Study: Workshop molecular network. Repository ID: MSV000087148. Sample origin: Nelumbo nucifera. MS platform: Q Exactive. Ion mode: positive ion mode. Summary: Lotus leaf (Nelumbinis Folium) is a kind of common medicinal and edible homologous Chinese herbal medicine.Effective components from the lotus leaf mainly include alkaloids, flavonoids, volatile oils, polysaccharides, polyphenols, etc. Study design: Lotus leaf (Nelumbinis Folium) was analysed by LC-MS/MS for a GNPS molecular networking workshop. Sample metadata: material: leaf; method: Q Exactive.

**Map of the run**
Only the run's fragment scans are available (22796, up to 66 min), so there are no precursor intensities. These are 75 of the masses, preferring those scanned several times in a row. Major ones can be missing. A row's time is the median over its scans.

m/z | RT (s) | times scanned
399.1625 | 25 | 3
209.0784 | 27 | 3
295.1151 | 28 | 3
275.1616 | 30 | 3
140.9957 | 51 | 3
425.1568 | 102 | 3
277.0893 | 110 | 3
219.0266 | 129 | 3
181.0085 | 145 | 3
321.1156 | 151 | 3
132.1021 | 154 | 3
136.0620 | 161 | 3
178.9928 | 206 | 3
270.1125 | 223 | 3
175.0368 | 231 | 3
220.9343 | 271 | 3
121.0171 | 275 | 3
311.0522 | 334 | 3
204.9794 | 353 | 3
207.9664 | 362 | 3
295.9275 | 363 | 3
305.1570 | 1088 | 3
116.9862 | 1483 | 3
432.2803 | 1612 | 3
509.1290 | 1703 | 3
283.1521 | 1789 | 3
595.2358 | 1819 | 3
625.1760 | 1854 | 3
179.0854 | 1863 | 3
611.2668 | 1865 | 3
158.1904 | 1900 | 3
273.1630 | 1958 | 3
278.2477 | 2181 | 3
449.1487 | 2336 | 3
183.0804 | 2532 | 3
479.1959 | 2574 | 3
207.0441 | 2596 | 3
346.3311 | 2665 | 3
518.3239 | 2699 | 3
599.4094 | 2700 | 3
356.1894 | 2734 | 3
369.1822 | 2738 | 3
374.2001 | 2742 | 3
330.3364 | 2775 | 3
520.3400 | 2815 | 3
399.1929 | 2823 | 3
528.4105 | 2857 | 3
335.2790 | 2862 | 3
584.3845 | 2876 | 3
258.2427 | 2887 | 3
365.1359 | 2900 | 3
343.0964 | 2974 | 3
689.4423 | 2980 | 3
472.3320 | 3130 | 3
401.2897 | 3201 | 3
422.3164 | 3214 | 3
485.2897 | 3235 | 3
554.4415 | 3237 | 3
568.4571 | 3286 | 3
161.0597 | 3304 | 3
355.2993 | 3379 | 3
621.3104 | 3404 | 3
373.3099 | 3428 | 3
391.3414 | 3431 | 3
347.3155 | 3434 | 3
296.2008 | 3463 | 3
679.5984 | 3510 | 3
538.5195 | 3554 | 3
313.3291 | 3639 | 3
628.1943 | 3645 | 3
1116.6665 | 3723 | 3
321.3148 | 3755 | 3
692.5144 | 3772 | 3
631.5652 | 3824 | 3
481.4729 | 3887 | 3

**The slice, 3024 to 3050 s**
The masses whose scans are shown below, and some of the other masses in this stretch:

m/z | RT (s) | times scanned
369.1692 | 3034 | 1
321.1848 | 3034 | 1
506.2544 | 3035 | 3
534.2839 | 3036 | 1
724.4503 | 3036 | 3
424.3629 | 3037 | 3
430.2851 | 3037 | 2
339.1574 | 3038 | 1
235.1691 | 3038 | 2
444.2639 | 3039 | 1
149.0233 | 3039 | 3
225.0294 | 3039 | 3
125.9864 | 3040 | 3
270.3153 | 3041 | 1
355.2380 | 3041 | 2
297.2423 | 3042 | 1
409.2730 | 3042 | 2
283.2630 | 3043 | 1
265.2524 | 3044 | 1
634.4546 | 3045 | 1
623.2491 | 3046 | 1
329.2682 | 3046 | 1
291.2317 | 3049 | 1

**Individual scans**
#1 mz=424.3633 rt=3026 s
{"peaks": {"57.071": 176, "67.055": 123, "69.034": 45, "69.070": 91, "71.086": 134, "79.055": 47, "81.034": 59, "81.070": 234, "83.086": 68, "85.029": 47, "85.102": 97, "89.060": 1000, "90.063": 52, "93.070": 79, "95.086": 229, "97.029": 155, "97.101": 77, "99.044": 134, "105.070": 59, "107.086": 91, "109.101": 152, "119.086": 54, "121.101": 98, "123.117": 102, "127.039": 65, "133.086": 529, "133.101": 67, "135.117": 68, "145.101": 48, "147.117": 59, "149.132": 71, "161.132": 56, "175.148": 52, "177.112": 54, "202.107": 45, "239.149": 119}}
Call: [M+NH4]+ of C22H46O6; probably Laureth-5, CCCCCCCCCCCCOCCOCCOCCOCCOCCO or a near isomer. Likely class: Organooxygen compounds.
Structure candidates for C22H46O6 [M+NH4]+, most likely first:
- Laureth-5, CCCCCCCCCCCCOCCOCCOCCOCCOCCO: 9%
- CCCCCCCCCCC(C)OCCOCCOCCOCCOCCO: 8%
- CCCCCCCCCC(CC)OCCOCCOCCOCCOCCO: 5%
- not listed: 78%
Annotated peaks:
- 57.071 = C4H9+
- 67.055 = C5H7+
- 69.034 = C4H5O+
- 69.070 = C5H9+
- 71.086 = C5H11+
- 79.055 = C6H7+
- 81.034 = C5H5O+
- 81.070 = C6H9+
- 83.086 = C6H11+
- 85.029 = C4H5O2+
- 85.102 = C6H13+
- 93.070 = C7H9+
- 95.086 = C7H11+
- 97.029 = C5H5O2+
- 97.101 = C7H13+
- 99.044 = C5H7O2+
- 105.070 = C8H9+
- 107.086 = C8H11+
- 109.101 = C8H13+
- 119.086 = C9H11+
- 121.101 = C9H13+
- 123.117 = C9H15+
- 127.039 = C6H7O3+
- 133.101 = C10H13+
- 135.117 = C10H15+
- 145.101 = C11H13+
- 147.117 = C11H15+
- 149.132 = C11H17+
- 161.132 = C12H17+
- 175.148 = C13H19+
- 239.149 = C10H23O6+

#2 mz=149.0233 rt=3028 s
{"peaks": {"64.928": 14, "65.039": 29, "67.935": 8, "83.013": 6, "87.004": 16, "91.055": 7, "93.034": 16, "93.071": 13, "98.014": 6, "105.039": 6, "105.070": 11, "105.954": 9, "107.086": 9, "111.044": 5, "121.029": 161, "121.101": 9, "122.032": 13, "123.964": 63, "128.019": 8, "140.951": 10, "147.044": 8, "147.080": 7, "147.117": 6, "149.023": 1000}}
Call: Tentative composition C8H5O3+.
Annotated peaks:
- 65.039 = C5H5+ loss of C3O3
- 93.034 = C6H5O+ loss of C2O2
- 121.029 = C7H5O2+ loss of CO
- 149.023 = C8H5O3+ (precursor)

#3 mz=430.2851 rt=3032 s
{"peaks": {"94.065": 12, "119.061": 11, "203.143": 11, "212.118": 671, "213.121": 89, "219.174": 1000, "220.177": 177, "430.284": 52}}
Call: Tentative composition C28H36N3O+.
Structure candidates for C28H35N3O [M+H]+, most likely first:
- CC(C)(C)c1cc(CNC(=Nc2ccccc2)Nc2ccccc2)cc(C(C)(C)C)c1O (in silico): 13%
- not listed: 87%
Annotated peaks:
- 212.118 = C13H14N3+
- 219.174 = C15H23O+
- 430.284 = C28H36N3O+ (precursor)

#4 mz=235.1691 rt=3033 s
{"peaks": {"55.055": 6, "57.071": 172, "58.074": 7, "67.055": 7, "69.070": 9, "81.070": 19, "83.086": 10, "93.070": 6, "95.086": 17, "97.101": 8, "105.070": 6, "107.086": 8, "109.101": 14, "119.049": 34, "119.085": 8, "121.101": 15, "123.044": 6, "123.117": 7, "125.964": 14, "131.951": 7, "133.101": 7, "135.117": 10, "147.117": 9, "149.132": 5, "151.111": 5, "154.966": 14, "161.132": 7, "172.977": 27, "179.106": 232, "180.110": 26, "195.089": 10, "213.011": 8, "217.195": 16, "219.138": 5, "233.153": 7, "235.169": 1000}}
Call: Tentatively 3,5-Ditert-butyl-4-hydroxybenzaldehyde, CC(C)(C)c1cc(C=O)cc(C(C)(C)C)c1O or a related isomer (C15H22O2, [M+H]+).
Structure candidates for C15H22O2 [M+H]+, most likely first:
- 3,5-Ditert-butyl-4-hydroxybenzaldehyde, CC(C)(C)c1cc(C=O)cc(C(C)(C)C)c1O: 41%
- 3,5-Di-tert-butylsalicylaldehyde, CC(C)(C)c1cc(C=O)c(O)c(C(C)(C)C)c1: 6%
- not listed: 53%
Annotated peaks:
- 57.071 = C4H9+
- 81.070 = C6H9+
- 83.086 = C6H11+
- 95.086 = C7H11+
- 109.101 = C8H13+
- 119.049 = C8H7O+
- 121.101 = C9H13+
- 135.117 = C10H15+
- 179.106 = C11H15O2+ loss of C4H8
- 235.169 = C15H23O2+ (precursor)

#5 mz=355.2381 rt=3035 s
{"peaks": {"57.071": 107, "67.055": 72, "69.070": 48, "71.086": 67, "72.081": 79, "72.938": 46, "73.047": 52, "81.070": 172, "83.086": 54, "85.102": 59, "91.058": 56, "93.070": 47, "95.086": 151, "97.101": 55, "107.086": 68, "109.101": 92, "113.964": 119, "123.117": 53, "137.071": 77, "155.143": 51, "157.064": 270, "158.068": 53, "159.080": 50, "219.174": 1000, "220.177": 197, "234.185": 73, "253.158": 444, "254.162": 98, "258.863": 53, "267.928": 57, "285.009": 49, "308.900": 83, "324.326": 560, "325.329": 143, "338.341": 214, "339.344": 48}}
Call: Likely formula C22H30N2O2 ([M+H]+, ion C22H31N2O2+). Likely class: Benzene and substituted derivatives. A better scan would help confirm this.
Structure candidates for C22H30N2O2 [M+H]+, most likely first:
- 1-[(3,5-ditert-butyl-4-hydroxyphenyl)methyl]-3-phenylurea, CC(C)(C)c1cc(CNC(=O)Nc2ccccc2)cc(C(C)(C)C)c1O: 26%
- not listed: 74%
Annotated peaks:
- 57.071 = C4H9+
- 67.055 = C5H7+
- 69.070 = C5H9+
- 71.086 = C5H11+
- 72.081 = C4H10N+
- 81.070 = C6H9+
- 83.086 = C6H11+
- 85.102 = C6H13+
- 93.070 = C7H9+
- 95.086 = C7H11+
- 97.101 = C7H13+
- 107.086 = C8H11+
- 109.101 = C8H13+
- 123.117 = C9H15+
- 137.071 = C7H9N2O+
- 155.143 = C10H19O+
- 157.064 = C11H9O+
- 159.080 = C11H11O+
- 219.174 = C15H23O+
- 234.185 = C15H24NO+
- 253.158 = C18H21O+

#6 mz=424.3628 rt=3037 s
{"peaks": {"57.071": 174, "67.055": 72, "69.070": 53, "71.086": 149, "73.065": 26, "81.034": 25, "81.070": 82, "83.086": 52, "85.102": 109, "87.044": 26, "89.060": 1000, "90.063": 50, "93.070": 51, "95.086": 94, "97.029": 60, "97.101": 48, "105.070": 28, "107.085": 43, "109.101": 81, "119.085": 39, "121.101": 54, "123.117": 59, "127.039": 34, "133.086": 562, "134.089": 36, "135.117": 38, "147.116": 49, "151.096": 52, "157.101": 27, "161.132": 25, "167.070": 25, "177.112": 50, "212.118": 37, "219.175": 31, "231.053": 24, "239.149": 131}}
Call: [M+NH4]+ of C22H46O6; probably Laureth-5, CCCCCCCCCCCCOCCOCCOCCOCCOCCO or a near isomer. Likely class: Organooxygen compounds.
Structure candidates for C22H46O6 [M+NH4]+, most likely first:
- Laureth-5, CCCCCCCCCCCCOCCOCCOCCOCCOCCO: 33%
- CCCCCC(C)CCCCCOCCOCCOCCOCCOCCO: 7%
- CCCCCCCCC(C)CCOCCOCCOCCOCCOCCO: 6%
- CCCCCCC(C)CCCCOCCOCCOCCOCCOCCO: 3%
- not listed: 51%
Annotated peaks:
- 57.071 = C4H9+
- 67.055 = C5H7+
- 69.070 = C5H9+
- 71.086 = C5H11+
- 81.070 = C6H9+
- 83.086 = C6H11+
- 85.102 = C6H13+
- 93.070 = C7H9+
- 95.086 = C7H11+
- 97.029 = C5H5O2+
- 97.101 = C7H13+
- 107.085 = C8H11+
- 109.101 = C8H13+
- 121.101 = C9H13+
- 123.117 = C9H15+
- 147.116 = C11H15+
- 151.096 = C6H15O4+
- 239.149 = C10H23O6+

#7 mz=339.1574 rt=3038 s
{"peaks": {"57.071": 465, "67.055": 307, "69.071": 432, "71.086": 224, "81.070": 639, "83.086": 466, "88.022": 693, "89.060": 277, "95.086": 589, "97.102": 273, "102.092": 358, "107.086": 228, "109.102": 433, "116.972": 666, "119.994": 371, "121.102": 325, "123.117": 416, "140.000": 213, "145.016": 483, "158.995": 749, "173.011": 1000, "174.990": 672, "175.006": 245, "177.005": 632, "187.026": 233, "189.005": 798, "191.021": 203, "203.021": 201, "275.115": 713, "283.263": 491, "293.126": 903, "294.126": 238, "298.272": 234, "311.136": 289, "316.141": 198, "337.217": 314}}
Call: By mass alone: 123.117 C9H15+, 121.102 C9H13+, 109.102 C8H13+, 107.086 C8H11+, 102.092 C5H12NO+, 97.102 C7H13+, 95.086 C7H11+, 89.060 C4H9O2+, 83.086 C6H11+, 81.070 C6H9+, 71.086 C5H11+. Possible markers: 89.060 (polyethylene glycol unit).

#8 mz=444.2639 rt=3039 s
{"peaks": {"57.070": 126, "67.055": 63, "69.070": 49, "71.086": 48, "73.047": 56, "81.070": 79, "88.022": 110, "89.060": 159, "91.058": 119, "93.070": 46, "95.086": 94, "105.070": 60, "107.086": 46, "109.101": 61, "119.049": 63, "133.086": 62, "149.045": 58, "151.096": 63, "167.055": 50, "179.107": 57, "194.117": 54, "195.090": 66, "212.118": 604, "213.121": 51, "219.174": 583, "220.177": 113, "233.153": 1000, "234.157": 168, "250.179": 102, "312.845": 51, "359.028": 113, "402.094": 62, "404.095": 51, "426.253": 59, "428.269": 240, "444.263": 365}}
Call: By mass alone: 149.045 C5H9O5+, 133.086 C6H13O3+, 109.101 C8H13+, 105.070 C8H9+, 95.086 C7H11+, 89.060 C4H9O2+, 81.070 C6H9+, 67.055 C5H7+, 57.070 C4H9+. Possible markers: 89.060 (polyethylene glycol unit).

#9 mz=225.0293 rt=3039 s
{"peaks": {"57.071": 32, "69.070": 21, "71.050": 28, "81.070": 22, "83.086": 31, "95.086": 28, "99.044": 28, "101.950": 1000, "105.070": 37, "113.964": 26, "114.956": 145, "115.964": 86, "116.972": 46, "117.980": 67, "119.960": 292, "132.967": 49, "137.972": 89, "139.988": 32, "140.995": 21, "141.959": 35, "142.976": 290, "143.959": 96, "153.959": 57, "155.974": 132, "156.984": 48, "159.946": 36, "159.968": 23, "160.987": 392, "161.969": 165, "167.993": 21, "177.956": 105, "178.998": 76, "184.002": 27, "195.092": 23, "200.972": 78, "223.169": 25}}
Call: Likely inorganic or metal-containing ion.

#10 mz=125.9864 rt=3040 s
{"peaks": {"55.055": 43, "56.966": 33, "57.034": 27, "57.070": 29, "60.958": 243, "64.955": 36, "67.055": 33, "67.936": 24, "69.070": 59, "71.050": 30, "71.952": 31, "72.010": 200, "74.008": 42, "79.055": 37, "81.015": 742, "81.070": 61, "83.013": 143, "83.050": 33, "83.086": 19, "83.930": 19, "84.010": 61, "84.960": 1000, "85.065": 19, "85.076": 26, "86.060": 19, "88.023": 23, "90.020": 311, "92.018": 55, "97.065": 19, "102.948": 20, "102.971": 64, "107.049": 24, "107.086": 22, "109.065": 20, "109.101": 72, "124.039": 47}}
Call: Unassigned.

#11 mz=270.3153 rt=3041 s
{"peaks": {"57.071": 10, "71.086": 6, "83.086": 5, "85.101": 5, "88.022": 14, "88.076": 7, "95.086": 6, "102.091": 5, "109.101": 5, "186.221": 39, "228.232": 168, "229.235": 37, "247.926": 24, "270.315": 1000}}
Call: Tentative composition C18H40N+.

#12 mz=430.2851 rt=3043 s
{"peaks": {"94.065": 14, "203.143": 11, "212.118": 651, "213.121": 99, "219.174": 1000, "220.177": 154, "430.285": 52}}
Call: Tentative composition C28H36N3O+.
Structure candidates for C28H35N3O [M+H]+, most likely first:
- CC(C)(C)c1cc(CNC(=Nc2ccccc2)Nc2ccccc2)cc(C(C)(C)C)c1O (in silico): 13%
- not listed: 87%
Annotated peaks:
- 212.118 = C13H14N3+
- 219.174 = C15H23O+
- 430.285 = C28H36N3O+ (precursor)

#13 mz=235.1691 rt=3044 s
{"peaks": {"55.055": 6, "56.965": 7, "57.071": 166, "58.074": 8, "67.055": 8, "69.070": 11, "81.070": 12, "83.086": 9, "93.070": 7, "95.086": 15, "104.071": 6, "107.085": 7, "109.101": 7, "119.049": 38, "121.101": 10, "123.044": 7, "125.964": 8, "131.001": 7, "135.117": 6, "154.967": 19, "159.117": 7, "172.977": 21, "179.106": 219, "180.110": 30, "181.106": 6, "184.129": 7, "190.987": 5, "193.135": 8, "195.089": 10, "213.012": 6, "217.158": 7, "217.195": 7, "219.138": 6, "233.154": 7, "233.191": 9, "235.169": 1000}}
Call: Tentatively 3,5-Ditert-butyl-4-hydroxybenzaldehyde, CC(C)(C)c1cc(C=O)cc(C(C)(C)C)c1O or a related isomer (C15H22O2, [M+H]+).
Structure candidates for C15H22O2 [M+H]+, most likely first:
- 3,5-Ditert-butyl-4-hydroxybenzaldehyde, CC(C)(C)c1cc(C=O)cc(C(C)(C)C)c1O: 41%
- 3,5-Di-tert-butylsalicylaldehyde, CC(C)(C)c1cc(C=O)c(O)c(C(C)(C)C)c1: 6%
- not listed: 53%
Annotated peaks:
- 57.071 = C4H9+
- 69.070 = C5H9+
- 81.070 = C6H9+
- 83.086 = C6H11+
- 95.086 = C7H11+
- 119.049 = C8H7O+
- 121.101 = C9H13+
- 179.106 = C11H15O2+ loss of C4H8
- 235.169 = C15H23O2+ (precursor)

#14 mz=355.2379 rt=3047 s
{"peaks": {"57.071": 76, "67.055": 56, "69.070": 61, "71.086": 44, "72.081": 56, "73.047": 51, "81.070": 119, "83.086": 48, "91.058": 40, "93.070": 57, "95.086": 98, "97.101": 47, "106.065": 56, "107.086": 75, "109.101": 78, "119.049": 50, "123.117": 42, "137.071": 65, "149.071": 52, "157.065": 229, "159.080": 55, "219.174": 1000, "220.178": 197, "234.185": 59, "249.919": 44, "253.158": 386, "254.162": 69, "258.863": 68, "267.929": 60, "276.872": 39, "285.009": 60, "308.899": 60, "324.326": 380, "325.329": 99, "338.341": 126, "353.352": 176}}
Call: Likely formula C22H30N2O2 ([M+H]+, ion C22H31N2O2+). Likely class: Benzene and substituted derivatives. A better scan would help confirm this.
Structure candidates for C22H30N2O2 [M+H]+, most likely first:
- 1-[(3,5-ditert-butyl-4-hydroxyphenyl)methyl]-3-phenylurea, CC(C)(C)c1cc(CNC(=O)Nc2ccccc2)cc(C(C)(C)C)c1O: 26%
- not listed: 74%
Annotated peaks:
- 57.071 = C4H9+
- 67.055 = C5H7+
- 69.070 = C5H9+
- 71.086 = C5H11+
- 72.081 = C4H10N+
- 81.070 = C6H9+
- 83.086 = C6H11+
- 93.070 = C7H9+
- 95.086 = C7H11+
- 97.101 = C7H13+
- 106.065 = C7H8N+
- 107.086 = C8H11+
- 109.101 = C8H13+
- 119.049 = C8H7O+
- 123.117 = C9H15+
- 137.071 = C7H9N2O+
- 149.071 = C8H9N2O+
- 157.065 = C11H9O+
- 159.080 = C11H11O+
- 219.174 = C15H23O+
- 234.185 = C15H24NO+
- 253.158 = C18H21O+

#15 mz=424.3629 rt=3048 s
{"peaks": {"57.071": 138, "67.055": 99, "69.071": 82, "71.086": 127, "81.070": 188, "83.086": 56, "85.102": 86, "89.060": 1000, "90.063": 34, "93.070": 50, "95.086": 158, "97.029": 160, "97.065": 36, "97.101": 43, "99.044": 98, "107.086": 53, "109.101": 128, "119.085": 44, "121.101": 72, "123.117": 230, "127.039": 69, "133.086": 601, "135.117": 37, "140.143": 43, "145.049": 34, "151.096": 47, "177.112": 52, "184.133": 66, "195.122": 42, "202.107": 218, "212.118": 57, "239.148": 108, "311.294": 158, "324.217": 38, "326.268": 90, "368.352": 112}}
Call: Tentatively Laureth-5, CCCCCCCCCCCCOCCOCCOCCOCCOCCO or a related isomer (C22H46O6, [M+NH4]+).
Structure candidates for C22H46O6 [M+NH4]+, most likely first:
- Laureth-5, CCCCCCCCCCCCOCCOCCOCCOCCOCCO: 34%
- CCCCCCCCCCCCC(O)COCCOCCOCCOCCO: 7%
- CCCCCCCC(CCCC)OCCOCCOCCOCCOCCO: 5%
- CCCCC(C)CCCCCCOCCOCCOCCOCCOCCO: 4%
- not listed: 50%
Annotated peaks:
- 57.071 = C4H9+
- 67.055 = C5H7+
- 69.071 = C5H9+
- 71.086 = C5H11+
- 81.070 = C6H9+
- 83.086 = C6H11+
- 85.102 = C6H13+
- 93.070 = C7H9+
- 95.086 = C7H11+
- 97.029 = C5H5O2+
- 97.101 = C7H13+
- 99.044 = C5H7O2+
- 107.086 = C8H11+
- 109.101 = C8H13+
- 119.085 = C9H11+
- 121.101 = C9H13+
- 123.117 = C9H15+
- 127.039 = C6H7O3+
- 151.096 = C6H15O4+
- 184.133 = C10H18NO2+
- 195.122 = C8H19O5+
- 311.294 = C20H39O2+
- 326.268 = C19H36NO3+

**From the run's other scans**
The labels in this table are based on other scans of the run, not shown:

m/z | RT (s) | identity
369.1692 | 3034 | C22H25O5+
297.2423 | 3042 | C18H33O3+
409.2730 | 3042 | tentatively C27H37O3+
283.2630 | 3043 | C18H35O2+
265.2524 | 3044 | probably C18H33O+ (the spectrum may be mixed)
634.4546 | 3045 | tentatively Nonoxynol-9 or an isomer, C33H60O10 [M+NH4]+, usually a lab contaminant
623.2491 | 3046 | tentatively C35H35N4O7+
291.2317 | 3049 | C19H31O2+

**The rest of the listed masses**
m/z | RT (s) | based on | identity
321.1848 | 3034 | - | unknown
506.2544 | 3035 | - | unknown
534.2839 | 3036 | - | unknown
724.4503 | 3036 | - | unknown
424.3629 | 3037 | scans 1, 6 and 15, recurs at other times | likely Laureth-5 or an isomer, C22H46O6 [M+NH4]+, usually a lab contaminant (perhaps background, or a peak's tail)
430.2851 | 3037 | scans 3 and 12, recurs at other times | tentatively C28H36N3O+ (perhaps background, or a peak's tail)
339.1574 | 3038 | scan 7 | unknown
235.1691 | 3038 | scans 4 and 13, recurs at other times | tentatively 3,5-Ditert-butyl-4-hydroxybenzaldehyde or an isomer, C15H22O2 [M+H]+, usually a lab contaminant (perhaps background, or a peak's tail)
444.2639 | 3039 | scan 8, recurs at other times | unknown (perhaps background, or a peak's tail)
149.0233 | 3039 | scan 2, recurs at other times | tentatively C8H5O3+ (perhaps background, or a peak's tail)
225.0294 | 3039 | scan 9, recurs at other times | probably an inorganic or metal-containing ion (perhaps background, or a peak's tail)
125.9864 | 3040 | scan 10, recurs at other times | unknown (perhaps background, or a peak's tail)
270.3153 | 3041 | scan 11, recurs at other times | tentatively C18H40N+ (perhaps background, or a peak's tail)
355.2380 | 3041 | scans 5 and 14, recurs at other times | probably C22H30N2O2 [M+H]+ (perhaps background, or a peak's tail)
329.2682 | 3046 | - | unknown